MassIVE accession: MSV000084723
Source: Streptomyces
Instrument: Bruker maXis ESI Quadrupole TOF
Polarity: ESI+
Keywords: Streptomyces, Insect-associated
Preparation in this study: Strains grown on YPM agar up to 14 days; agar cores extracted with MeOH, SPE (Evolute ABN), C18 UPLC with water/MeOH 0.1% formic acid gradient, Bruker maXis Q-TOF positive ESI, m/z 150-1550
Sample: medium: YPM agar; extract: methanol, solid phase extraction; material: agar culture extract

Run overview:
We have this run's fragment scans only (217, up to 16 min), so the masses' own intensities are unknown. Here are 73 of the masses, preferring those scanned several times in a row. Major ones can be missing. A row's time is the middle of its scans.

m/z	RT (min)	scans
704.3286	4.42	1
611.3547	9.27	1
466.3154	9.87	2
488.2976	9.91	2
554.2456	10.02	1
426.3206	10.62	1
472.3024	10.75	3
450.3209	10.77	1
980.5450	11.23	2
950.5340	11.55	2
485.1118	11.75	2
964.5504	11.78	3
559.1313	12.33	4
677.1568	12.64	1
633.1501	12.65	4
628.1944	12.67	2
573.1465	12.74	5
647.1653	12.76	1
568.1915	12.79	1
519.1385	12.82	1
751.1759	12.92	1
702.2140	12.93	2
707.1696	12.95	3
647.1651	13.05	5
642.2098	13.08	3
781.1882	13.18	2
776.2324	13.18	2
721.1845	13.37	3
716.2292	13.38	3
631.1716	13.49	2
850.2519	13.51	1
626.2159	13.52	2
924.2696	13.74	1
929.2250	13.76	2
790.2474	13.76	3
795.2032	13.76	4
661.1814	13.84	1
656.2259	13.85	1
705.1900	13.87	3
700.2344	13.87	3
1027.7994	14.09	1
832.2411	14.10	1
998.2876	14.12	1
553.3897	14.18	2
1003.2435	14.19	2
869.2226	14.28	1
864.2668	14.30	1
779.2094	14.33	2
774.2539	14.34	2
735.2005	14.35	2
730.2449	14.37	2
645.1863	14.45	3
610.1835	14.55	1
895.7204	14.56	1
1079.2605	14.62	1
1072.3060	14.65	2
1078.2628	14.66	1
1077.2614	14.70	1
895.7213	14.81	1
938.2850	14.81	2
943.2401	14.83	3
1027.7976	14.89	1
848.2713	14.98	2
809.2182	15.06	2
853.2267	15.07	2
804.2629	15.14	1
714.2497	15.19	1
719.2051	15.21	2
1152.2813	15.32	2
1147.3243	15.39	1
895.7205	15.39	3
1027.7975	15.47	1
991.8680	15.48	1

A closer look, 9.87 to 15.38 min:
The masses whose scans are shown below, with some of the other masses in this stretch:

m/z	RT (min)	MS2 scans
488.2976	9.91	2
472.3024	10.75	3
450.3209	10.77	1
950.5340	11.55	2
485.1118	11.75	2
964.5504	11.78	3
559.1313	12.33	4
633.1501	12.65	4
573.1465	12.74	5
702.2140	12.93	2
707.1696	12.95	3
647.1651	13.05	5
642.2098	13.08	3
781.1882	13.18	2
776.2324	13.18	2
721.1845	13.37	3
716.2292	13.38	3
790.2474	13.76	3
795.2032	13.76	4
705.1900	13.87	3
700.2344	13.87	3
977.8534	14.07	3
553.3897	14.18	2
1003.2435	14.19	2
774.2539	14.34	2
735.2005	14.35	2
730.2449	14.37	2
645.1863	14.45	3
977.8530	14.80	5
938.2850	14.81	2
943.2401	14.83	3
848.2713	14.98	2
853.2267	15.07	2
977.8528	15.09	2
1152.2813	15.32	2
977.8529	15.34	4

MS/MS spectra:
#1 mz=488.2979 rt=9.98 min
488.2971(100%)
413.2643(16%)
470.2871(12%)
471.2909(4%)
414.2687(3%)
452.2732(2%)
[M+Na]+ of C26H43NO6; probably glycocholic acid, CC(CCC(=O)NCC(=O)O)C1CCC2C3C(O)CC4CC(O)CCC4(C)C3CC(O)C12C or a near isomer. Estimated probability 0.81. Likely class: Steroids and steroid derivatives.
Possible structures for C26H43NO6 [M+Na]+ (probability):
  glycocholic acid, CC(CCC(=O)NCC(=O)O)C1CCC2C3C(O)CC4CC(O)CCC4(C)C3CC(O)C12C: 0.39
  CC(CCC(=O)NCC(=O)O)C1CCC2C3CC(O)C4CC(O)CCC4(C)C3CC(O)C12C: 0.11
  CC(CCC(=O)NCC(=O)O)C1CCC2C3(O)CCC4CC(O)CCC4(C)C3CC(O)C12C: 0.05
  not listed: 0.45
Fragment ions:
  413.2643 C24H38NaO4+
  470.2871 C26H41NNaO5+
  488.2971 precursor

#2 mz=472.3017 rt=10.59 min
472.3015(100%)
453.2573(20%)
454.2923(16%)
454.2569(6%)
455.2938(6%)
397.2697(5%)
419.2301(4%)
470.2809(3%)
Ion formula probably C26H43NNaO5+.

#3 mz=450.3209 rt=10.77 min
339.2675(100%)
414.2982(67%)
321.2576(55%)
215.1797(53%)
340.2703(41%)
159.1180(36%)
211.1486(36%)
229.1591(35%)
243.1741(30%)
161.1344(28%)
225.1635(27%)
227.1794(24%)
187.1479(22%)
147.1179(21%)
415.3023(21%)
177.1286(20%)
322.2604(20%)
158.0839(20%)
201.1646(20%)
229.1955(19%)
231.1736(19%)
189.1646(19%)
[M+H]+ of C26H43NO5, probably Glycoursodeoxycholic acid, CC(CCC(=O)NCC(=O)O)C1CCC2C3C(O)CC4CC(O)CCC4(C)C3CCC12C. Estimated probability 0.79.
Possible structures for C26H43NO5 [M+H]+ (probability):
  Glycoursodeoxycholic acid, CC(CCC(=O)NCC(=O)O)C1CCC2C3C(O)CC4CC(O)CCC4(C)C3CCC12C: 0.79
  glycodeoxycholic acid, CC(CCC(=O)NCC(=O)O)C1CCC2C3CCC4CC(O)CCC4(C)C3CC(O)C12C: 0.03
  not listed: 0.18
Fragment ions:
  147.1179 C11H15+
  159.1180 C12H15+
  161.1344 C12H17+
  177.1286 C12H17O+
  187.1479 C14H19+
  189.1646 C14H21+
  201.1646 C15H21+
  211.1486 C16H19+
  215.1797 C16H23+
  225.1635 C17H21+
  227.1794 C17H23+
  229.1591 C16H21O+
  229.1955 C17H25+
  231.1736 C16H23O+
  243.1741 C17H23O+
  321.2576 C24H33+
  339.2675 C24H35O+
  414.2982 C26H40NO3+

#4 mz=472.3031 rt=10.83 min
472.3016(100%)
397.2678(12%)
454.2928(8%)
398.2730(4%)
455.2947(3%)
Comes out with scan 3, and the two masses fit one molecule, C26H43NO5, as [M+H]+ there and [M+Na]+ here. Without that clue: Tentatively glycodeoxycholic acid, CC(CCC(=O)NCC(=O)O)C1CCC2C3CCC4CC(O)CCC4(C)C3CC(O)C12C (C26H43NO5, [M+Na]+). Estimated probability 0.68. Likely class: Steroids and steroid derivatives.
Possible structures for C26H43NO5 [M+Na]+ (probability):
  glycodeoxycholic acid, CC(CCC(=O)NCC(=O)O)C1CCC2C3CCC4CC(O)CCC4(C)C3CC(O)C12C: 0.68
  Glycoursodeoxycholic acid, CC(CCC(=O)NCC(=O)O)C1CCC2C3C(O)CC4CC(O)CCC4(C)C3CCC12C: 0.04
  Glycohyodeoxycholic acid, CC(CCC(=O)NCC(=O)O)C1CCC2C3CC(O)C4CC(O)CCC4(C)C3CCC12C: 0.04
  not listed: 0.24
Fragment ions:
  397.2678 C24H38NaO3+
  454.2928 C26H41NNaO4+
  472.3016 precursor

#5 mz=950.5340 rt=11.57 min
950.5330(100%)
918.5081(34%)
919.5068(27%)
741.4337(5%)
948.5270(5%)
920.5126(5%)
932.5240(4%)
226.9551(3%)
Neutral losses: H2O to 932.5240, CH4O to 918.5081.

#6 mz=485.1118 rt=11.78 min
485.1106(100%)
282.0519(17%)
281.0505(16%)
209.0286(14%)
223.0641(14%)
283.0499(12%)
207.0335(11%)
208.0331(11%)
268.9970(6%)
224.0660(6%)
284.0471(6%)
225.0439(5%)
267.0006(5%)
Reads as siloxane background ion. Estimated probability 0.95.

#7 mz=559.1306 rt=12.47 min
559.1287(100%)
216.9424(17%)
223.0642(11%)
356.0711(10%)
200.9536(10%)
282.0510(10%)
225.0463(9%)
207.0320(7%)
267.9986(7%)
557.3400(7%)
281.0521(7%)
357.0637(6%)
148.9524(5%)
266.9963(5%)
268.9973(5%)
Reads as siloxane background ion. A better scan would help confirm this. Estimated probability 0.92.

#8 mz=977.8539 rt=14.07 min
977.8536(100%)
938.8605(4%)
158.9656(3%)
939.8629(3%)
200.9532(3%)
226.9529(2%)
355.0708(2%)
Reads as siloxane background ion. A better scan would help confirm this. Estimated probability 0.93.

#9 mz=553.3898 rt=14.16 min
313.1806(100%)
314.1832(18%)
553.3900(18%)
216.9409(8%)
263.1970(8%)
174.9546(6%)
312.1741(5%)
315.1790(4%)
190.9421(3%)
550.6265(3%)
Ion formula probably C30H58NaO5S+. Estimated probability 0.71.
Possible structures for C30H58O5S [M+Na]+ (probability):
  Didodecyl 3,3'-sulphinylbispropionate, CCCCCCCCCCCCOC(=O)CC[S+]([O-])CCC(=O)OCCCCCCCCCCCC: 0.37
  not listed: 0.63
Fragment ions:
  263.1970 C15H28NaO2+
  553.3900 precursor

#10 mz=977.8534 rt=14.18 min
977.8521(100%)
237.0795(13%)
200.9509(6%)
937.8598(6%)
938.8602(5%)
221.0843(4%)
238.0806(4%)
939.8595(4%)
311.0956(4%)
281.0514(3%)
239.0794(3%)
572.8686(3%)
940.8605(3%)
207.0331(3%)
Reads as siloxane background ion. A better scan would help confirm this. Estimated probability 0.93.

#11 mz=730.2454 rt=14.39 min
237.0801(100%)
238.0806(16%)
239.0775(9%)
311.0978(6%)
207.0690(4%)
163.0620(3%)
No annotation.

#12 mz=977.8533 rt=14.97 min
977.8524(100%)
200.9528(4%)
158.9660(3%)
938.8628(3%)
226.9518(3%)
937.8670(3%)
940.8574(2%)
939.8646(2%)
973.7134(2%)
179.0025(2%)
Reads as siloxane background ion. A better scan would help confirm this. Estimated probability 0.93.

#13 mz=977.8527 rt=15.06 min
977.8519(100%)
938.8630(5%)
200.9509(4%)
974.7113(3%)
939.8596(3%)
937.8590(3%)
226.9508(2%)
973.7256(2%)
Reads as siloxane background ion. A better scan would help confirm this. Estimated probability 0.93.

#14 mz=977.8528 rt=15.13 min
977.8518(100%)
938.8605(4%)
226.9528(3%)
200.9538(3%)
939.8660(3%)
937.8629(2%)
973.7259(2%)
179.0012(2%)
Reads as siloxane background ion. A better scan would help confirm this. Estimated probability 0.93.

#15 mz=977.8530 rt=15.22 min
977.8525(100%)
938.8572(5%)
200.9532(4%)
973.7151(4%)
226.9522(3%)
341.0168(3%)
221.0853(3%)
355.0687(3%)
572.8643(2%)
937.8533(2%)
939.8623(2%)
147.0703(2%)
Reads as siloxane background ion. A better scan would help confirm this. Estimated probability 0.93.

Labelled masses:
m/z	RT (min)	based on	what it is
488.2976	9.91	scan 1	likely glycocholic acid or an isomer, C26H43NO6 [M+Na]+
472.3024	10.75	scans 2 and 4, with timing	tentatively glycodeoxycholic acid, C26H43NO5 [M+Na]+, though it may just be [M+Na]+ of the molecule that gives 450.3209 (likely Glycoursodeoxycholic acid)
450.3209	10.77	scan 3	likely Glycoursodeoxycholic acid, C26H43NO5 [M+H]+
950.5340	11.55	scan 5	unknown
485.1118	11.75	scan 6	probably a siloxane background ion
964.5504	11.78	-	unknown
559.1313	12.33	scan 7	probably a siloxane background ion
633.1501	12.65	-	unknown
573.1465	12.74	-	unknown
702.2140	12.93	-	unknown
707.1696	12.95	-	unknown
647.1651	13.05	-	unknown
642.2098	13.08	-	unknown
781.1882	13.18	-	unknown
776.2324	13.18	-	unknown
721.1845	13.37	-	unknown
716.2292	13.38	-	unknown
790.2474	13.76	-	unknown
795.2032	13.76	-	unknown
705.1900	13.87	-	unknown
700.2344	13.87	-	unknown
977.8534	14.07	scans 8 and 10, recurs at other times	probably a siloxane background ion (perhaps background, or a peak's tail)
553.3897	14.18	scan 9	tentatively C30H58NaO5S+
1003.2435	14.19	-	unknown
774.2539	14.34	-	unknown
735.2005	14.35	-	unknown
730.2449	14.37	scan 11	unknown
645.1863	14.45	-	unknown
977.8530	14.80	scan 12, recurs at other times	probably a siloxane background ion (perhaps background, or a peak's tail)
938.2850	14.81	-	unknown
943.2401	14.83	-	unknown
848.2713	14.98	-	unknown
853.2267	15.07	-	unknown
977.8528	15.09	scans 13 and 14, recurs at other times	probably a siloxane background ion (perhaps background, or a peak's tail)
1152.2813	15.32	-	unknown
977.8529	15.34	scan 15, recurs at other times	probably a siloxane background ion (perhaps background, or a peak's tail)